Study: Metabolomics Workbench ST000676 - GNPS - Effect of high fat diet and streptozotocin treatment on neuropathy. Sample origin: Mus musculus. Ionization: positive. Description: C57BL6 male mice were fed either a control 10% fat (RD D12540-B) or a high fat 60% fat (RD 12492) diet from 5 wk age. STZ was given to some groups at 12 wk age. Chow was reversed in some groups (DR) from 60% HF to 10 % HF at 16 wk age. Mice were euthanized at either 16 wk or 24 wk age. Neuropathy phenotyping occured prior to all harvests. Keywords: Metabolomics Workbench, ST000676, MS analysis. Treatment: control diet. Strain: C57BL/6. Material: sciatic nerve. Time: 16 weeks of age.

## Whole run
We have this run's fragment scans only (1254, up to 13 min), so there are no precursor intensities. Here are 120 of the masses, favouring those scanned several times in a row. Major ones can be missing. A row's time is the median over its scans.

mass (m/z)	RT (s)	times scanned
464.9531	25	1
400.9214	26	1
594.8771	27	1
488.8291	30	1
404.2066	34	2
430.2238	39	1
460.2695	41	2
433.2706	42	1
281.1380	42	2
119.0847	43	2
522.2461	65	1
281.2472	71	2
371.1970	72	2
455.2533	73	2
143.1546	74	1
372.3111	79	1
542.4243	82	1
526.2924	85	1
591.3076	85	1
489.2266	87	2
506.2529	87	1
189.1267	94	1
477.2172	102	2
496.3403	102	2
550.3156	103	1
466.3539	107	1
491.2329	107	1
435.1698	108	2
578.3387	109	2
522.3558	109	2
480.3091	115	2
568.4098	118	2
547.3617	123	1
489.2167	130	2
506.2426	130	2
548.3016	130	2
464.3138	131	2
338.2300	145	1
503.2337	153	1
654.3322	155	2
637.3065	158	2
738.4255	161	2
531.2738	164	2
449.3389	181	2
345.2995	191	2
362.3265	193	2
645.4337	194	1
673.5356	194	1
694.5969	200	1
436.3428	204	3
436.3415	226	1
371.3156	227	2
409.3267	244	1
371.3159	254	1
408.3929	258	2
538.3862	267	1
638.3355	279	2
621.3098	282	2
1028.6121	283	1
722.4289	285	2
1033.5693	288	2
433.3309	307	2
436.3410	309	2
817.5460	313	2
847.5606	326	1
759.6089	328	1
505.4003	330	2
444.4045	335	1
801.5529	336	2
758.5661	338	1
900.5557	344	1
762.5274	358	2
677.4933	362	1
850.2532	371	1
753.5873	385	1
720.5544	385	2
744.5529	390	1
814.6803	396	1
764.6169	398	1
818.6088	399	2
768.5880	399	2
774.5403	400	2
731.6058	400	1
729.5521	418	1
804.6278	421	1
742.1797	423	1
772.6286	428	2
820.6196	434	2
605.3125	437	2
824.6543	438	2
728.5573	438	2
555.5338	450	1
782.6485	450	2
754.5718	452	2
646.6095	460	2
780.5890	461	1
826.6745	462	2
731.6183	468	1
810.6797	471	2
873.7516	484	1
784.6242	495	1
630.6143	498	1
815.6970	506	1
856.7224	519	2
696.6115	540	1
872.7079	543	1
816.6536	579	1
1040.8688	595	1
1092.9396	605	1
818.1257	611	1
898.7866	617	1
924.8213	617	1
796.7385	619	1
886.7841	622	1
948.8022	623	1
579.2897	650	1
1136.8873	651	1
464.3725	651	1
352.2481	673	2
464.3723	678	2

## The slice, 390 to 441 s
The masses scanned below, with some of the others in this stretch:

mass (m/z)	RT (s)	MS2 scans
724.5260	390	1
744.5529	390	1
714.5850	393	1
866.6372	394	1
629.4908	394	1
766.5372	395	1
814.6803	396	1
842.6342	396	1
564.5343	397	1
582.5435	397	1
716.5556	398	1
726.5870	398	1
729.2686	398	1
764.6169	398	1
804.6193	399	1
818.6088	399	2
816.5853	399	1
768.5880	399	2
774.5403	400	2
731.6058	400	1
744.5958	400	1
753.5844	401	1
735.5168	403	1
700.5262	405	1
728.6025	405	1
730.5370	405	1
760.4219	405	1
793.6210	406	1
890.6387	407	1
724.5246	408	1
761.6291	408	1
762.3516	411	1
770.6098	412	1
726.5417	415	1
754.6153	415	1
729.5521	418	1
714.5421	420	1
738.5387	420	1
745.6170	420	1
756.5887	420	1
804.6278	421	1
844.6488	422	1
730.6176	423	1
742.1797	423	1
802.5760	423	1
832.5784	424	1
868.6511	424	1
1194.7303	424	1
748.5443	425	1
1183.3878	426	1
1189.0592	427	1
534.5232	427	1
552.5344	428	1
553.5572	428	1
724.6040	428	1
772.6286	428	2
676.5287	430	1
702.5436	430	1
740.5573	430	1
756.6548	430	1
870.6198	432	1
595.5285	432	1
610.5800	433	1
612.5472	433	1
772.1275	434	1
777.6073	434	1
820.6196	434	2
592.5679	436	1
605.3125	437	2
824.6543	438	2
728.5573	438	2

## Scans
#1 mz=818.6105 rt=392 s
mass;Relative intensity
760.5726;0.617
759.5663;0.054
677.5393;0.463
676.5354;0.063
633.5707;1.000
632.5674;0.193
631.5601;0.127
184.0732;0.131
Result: Tentative composition C48H85NO7P+. A better scan would help confirm this. (p = 0.63).
Fragment ions: 184.0732 C5H15NO4P+ | 759.5663 C46H80O6P+ (loss of C2H5NO) | 760.5726 C46H81O6P+•

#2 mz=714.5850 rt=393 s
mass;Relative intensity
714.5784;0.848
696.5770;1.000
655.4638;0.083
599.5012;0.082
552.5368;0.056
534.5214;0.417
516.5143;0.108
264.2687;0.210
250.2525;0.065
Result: C41H79NO8, [M+H]+: HexCer 35:1;O2 or an isomer (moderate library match). Class: hexosylceramide.
Fragment ions: 264.2687 C18H34N+ | 516.5143 C35H66NO+ | 534.5214 C35H68NO2+ | 696.5770 C41H78NO7+ (loss of H2O) | 714.5784 precursor

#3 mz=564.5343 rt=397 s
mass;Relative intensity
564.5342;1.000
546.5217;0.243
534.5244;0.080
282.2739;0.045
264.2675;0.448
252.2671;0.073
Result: Composition C36H70NO3+; not identified further. (p = 1.00). Likely class: Sphingolipids.
Fragment ions: 252.2671 C17H34N+ | 264.2675 C18H34N+ | 534.5244 C35H68NO2+ (loss of CH2O) | 546.5217 C36H68NO2+ (loss of H2O) | 564.5342 precursor

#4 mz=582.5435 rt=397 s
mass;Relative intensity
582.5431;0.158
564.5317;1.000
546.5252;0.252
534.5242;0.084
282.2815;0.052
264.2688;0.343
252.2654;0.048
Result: Lipid Cer 36:1;O3 (C36H71NO4, [M+H]+); chains and positions are not fixed. (p = 0.97).
Fragment ions: 264.2688 C18H34N+ | 534.5242 C35H68NO2+ (loss of CH4O2) | 546.5252 C36H68NO2+ (loss of 2 H2O) | 564.5317 C36H70NO3+ (loss of H2O) | 582.5431 precursor

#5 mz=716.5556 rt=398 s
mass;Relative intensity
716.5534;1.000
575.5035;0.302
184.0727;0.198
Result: Likely formula C40H78NO7P ([M+H]+, ion C40H79NO7P+). (p = 0.81). Likely class: Glycerophospholipids.
Fragment ions: 184.0727 C5H15NO4P+ | 575.5035 C37H67O4+ | 716.5534 precursor

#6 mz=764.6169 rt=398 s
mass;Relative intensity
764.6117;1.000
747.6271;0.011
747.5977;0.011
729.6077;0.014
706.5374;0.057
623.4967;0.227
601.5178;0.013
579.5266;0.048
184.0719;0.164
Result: A weak lead: PC O-34:0;O, C42H86NO8P, [M+H]+. (p = 0.62).
Fragment ions: 184.0719 C5H15NO4P+ | 601.5178 C39H69O4+ | 623.4967 C34H72O7P+ | 706.5374 C38H77NO8P+ (loss of C4H10) | 764.6117 precursor

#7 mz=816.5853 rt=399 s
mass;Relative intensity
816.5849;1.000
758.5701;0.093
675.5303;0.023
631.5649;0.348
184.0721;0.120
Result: Tentative composition C46H84NNaO7P+. (p = 0.71) Likely class: Glycerophospholipids. A better scan would help confirm this.

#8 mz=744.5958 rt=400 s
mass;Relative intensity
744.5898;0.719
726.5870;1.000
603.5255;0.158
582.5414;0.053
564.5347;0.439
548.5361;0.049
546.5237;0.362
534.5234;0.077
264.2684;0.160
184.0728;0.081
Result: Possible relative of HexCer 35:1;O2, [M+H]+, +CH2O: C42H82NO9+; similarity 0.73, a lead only. Candidate ion formulas, none certain: C41H83N3O6P+, score 0.24. Precursor loses H2O to 726.5870, C6H12O6 to 564.5347.

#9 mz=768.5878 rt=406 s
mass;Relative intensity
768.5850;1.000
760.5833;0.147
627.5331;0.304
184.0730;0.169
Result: Likely formula C44H82NO7P ([M+H]+, ion C44H83NO7P+). (p = 0.75).
Fragment ions: 184.0730 C5H15NO4P+ | 627.5331 C41H71O4+ | 768.5850 precursor

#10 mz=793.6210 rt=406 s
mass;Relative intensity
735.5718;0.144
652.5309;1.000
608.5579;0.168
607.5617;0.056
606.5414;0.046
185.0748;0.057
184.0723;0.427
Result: A weak lead: SM 41:5;O2, C46H85N2O6P, [M+H]+. (p = 0.60).
Fragment ions: 184.0723 C5H15NO4P+ | 735.5718 C44H80O6P+ (loss of C2H6N2)

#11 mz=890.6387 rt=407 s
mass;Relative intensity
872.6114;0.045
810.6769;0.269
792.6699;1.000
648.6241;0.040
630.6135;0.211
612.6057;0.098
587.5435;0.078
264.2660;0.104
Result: A weak lead: SHexCer 42:2;O2, C48H91NO11S, [M+H]+. (p = 0.64).
Fragment ions: 264.2660 C18H34N+ | 587.5435 C36H75O3S+ | 630.6135 C42H80NO2+ | 648.6241 C42H82NO3+ | 792.6699 C48H90NO7+ (loss of H2O4S) | 810.6769 C48H92NO8+ (loss of SO3)

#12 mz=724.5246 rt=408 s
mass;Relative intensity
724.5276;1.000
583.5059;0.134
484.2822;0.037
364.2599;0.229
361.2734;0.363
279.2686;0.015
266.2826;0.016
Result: A weak lead: PE O-36:5, C41H74NO7P, [M+H]+. (p = 0.59).
Fragment ions: 266.2826 C18H36N+ | 279.2686 C19H35O+ | 361.2734 C23H37O3+ | 364.2599 C18H39NO4P+ | 484.2822 C25H43NO6P+ | 583.5059 C39H67O3+ | 724.5276 precursor

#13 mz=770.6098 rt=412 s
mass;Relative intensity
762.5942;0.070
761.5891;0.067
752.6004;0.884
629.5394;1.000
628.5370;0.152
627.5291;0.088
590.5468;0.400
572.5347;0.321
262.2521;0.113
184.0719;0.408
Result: Precursor loses H2O to 752.6004, C6H12O6 to 590.5468.

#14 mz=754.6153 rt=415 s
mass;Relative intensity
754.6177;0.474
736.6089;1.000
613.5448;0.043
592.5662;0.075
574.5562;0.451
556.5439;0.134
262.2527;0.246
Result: A weak lead: HexCer 38:2;O2, C44H83NO8, [M+H]+. (p = 0.65).
Fragment ions: 262.2527 C18H32N+ | 556.5439 C38H70NO+ | 574.5562 C38H72NO2+ | 592.5662 C38H74NO3+ | 736.6089 C44H82NO7+ (loss of H2O) | 754.6177 precursor

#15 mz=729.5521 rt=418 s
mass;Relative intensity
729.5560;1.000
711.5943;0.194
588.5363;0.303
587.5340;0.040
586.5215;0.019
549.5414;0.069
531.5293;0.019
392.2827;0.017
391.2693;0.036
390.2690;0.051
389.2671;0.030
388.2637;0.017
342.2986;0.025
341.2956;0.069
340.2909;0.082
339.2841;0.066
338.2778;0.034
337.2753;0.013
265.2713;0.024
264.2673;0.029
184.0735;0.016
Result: Composition C40H78N2O7P+; not identified further. Another ion of the same compound would help confirm this. (p = 0.94).
Fragment ions: 184.0735 C5H15NO4P+ | 264.2673 C18H34N+ | 388.2637 C27H34NO+ | 389.2671 C24H37O4+ | 588.5363 C38H70NO3+ | 729.5560 precursor

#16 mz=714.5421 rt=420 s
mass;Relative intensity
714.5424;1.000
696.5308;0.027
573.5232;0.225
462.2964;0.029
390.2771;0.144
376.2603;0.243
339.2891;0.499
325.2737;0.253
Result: Tentative composition C40H77NO7P+.
Fragment ions: 325.2737 C20H37O3+ | 339.2891 C21H39O3+ | 462.2964 C23H45NO6P+ | 573.5232 C38H69O3+ | 696.5308 C40H75NO6P+ (loss of H2O) | 714.5424 precursor

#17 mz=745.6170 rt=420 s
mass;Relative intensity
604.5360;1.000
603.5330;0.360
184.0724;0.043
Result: Tentative composition C42H86N2O6P+.

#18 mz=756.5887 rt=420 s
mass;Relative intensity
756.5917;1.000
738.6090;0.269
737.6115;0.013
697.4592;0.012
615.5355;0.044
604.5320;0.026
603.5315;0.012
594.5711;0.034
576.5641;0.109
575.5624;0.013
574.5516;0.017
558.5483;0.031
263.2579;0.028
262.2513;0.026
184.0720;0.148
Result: Tentative composition C43H83NO7P+. (p = 0.54).
Fragment ions: 184.0720 C5H15NO4P+ | 262.2513 C18H32N+ | 574.5516 C38H72NO2+ | 603.5315 C39H71O4+ | 615.5355 C40H71O4+ | 756.5917 precursor

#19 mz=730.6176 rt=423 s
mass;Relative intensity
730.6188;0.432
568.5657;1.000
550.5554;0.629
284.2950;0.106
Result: Likely the lipid HexCer 36:0;O2 (C42H83NO8, [M+H]+). (p = 0.81).
Fragment ions: 284.2950 C18H38NO+ | 550.5554 C36H72NO2+ | 568.5657 C36H74NO3+ | 730.6188 precursor

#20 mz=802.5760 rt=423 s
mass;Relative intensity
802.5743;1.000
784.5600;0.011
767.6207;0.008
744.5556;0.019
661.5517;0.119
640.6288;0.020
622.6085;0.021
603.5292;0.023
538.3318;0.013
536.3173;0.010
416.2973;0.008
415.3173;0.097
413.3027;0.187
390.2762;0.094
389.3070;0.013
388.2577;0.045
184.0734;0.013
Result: Tentative composition C47H81NO7P+. (p = 0.81). Likely class: Glycerophospholipids.
Fragment ions: 184.0734 C5H15NO4P+ | 388.2577 C20H39NO4P+ | 415.3173 C27H43O3+ | 538.3318 C29H49NO6P+ | 784.5600 C47H79NO6P+ (loss of H2O) | 802.5743 precursor

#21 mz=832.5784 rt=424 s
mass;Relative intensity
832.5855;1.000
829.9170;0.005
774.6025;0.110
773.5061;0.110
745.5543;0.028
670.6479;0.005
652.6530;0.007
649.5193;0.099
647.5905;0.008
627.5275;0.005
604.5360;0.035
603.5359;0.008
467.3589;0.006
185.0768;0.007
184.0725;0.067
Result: Likely formula C46H84NO8P ([M+Na]+, ion C46H84NNaO8P+). (p = 0.72). Likely class: Glycerophospholipids. A better scan would help confirm this.
Fragment ions: 603.5359 C39H71O4+ | 670.6479 C45H84NO2+ | 773.5061 C43H75NaO8P+ (loss of C3H9N) | 832.5855 precursor

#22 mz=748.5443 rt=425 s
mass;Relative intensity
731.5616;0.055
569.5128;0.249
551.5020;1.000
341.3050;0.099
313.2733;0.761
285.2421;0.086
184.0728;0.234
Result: Candidate ion formulas, none certain: C40H79NO9P+, score 0.22.

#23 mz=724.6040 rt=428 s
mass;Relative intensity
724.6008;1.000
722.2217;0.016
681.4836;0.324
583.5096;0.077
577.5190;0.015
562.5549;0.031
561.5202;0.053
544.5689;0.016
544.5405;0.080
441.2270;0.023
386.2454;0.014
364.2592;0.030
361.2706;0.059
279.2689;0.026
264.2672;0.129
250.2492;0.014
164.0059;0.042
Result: Tentative composition C43H82NO7+. A better scan would help confirm this.

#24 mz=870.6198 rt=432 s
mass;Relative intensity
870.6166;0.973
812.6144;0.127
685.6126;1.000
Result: A weak lead: PS 42:3, C48H88NO10P, [M+H]+. (p = 0.51).
Fragment ions: 685.6126 C45H81O4+ | 812.6144 C46H87NO8P+ (loss of C2H2O2) | 870.6166 precursor

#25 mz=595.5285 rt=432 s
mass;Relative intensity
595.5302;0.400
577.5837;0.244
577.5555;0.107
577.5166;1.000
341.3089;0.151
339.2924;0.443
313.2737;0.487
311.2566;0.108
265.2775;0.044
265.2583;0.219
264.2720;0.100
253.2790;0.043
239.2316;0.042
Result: Likely formula C37H70O5 ([M+H]+, ion C37H71O5+). (p = 0.93). Likely class: Glycerolipids. A better scan would help confirm this.
Fragment ions: 311.2566 C19H35O3+ | 313.2737 C19H37O3+ | 577.5166 C37H69O4+ (loss of H2O) | 595.5302 precursor

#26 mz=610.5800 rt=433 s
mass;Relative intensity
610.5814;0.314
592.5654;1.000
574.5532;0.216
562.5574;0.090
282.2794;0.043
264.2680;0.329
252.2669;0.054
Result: [M+H]+ of C38H75NO4. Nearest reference: Cer 38:1;O3; the fit is partial. Only the total of carbons and double bonds is known. Belongs to ceramide.
Fragment ions: 252.2669 C17H34N+ | 264.2680 C18H34N+ | 282.2794 C18H36NO+ | 562.5574 C37H72NO2+ (loss of CH4O2) | 592.5654 C38H74NO3+ (loss of H2O) | 610.5814 precursor

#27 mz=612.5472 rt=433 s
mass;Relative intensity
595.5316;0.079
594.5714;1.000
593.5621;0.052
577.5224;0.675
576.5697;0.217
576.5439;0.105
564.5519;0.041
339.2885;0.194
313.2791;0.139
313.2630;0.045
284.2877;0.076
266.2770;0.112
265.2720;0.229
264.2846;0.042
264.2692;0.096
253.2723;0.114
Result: Reads as inorganic or metal-containing ion. (p = 0.80)

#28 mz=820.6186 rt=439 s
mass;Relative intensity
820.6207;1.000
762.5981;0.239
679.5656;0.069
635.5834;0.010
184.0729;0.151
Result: Tentative composition C48H87NO7P+.

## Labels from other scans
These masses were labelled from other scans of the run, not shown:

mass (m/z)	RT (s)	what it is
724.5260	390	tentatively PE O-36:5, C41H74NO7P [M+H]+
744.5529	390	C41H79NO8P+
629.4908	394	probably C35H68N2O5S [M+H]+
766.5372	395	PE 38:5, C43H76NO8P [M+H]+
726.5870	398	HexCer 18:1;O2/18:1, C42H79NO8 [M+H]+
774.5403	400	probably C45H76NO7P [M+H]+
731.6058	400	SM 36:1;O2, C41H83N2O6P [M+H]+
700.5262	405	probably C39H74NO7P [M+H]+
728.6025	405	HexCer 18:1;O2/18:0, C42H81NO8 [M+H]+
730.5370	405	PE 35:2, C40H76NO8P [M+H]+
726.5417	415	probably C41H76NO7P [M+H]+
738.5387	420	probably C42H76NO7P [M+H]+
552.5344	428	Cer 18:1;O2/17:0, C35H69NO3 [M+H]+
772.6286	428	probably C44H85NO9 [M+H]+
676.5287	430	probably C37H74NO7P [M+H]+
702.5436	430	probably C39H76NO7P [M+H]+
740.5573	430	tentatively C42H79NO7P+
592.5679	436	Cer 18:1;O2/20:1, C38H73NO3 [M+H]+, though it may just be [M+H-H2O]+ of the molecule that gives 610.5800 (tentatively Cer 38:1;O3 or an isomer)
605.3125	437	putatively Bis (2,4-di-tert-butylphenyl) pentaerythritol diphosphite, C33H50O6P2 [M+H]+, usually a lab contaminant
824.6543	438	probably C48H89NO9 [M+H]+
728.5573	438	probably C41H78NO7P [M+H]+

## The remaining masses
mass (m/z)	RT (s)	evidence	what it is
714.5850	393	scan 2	tentatively HexCer 35:1;O2 or an isomer, C41H79NO8 [M+H]+
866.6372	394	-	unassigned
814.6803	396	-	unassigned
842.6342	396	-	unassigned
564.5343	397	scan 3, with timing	probably [M+H-H2O]+ of the molecule that gives 582.5435 (Cer 36:1;O3)
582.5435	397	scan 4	Cer 36:1;O3, C36H71NO4 [M+H]+
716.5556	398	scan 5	probably C40H78NO7P [M+H]+
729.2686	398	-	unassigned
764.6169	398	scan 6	tentatively PC O-34:0;O, C42H86NO8P [M+H]+
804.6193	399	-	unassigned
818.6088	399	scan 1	tentatively C48H85NO7P+
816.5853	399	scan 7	tentatively C46H84NNaO7P+
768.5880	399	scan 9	probably C44H82NO7P [M+H]+
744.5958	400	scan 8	unassigned
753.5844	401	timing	probably [M+Na]+ of the molecule that gives 731.6058 (SM 36:1;O2)
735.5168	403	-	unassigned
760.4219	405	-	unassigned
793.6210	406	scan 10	tentatively SM 41:5;O2, C46H85N2O6P [M+H]+
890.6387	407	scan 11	tentatively SHexCer 42:2;O2, C48H91NO11S [M+H]+
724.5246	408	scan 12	tentatively PE O-36:5, C41H74NO7P [M+H]+
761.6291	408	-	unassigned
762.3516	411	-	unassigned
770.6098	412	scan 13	unassigned
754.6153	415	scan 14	tentatively HexCer 38:2;O2, C44H83NO8 [M+H]+
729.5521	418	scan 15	probably C40H78N2O7P+
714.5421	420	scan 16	tentatively C40H77NO7P+
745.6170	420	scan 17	tentatively C42H86N2O6P+
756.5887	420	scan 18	tentatively C43H83NO7P+
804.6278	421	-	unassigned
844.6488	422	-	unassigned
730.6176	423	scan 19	likely HexCer 36:0;O2, C42H83NO8 [M+H]+
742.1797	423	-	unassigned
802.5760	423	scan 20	tentatively C47H81NO7P+
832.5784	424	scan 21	probably C46H84NO8P [M+Na]+
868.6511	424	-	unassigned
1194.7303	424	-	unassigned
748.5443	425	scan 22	unassigned
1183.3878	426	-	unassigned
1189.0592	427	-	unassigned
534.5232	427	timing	probably [M+H-H2O]+ of the molecule that gives 552.5344 (Cer 18:1;O2/17:0)
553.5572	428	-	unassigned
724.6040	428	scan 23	tentatively C43H82NO7+
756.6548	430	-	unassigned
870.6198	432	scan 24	tentatively PS 42:3, C48H88NO10P [M+H]+
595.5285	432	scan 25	probably C37H70O5 [M+H]+
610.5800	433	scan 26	tentatively Cer 38:1;O3 or an isomer, C38H75NO4 [M+H]+
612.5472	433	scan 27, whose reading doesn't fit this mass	unassigned
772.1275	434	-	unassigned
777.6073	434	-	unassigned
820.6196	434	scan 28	tentatively C48H87NO7P+

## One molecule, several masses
- At 397 s, 2 masses probably come from one molecule, Cer 36:1;O3 (C36H71NO4): 582.5435 [M+H]+ and 564.5343 [M+H-H2O]+.
- At 400 s, 2 masses probably come from one molecule, SM 36:1;O2 (C41H83N2O6P): 731.6058 [M+H]+ and 753.5844 [M+Na]+.
- At 428 s, 2 masses probably come from one molecule, Cer 18:1;O2/17:0 (C35H69NO3): 552.5344 [M+H]+ and 534.5232 [M+H-H2O]+.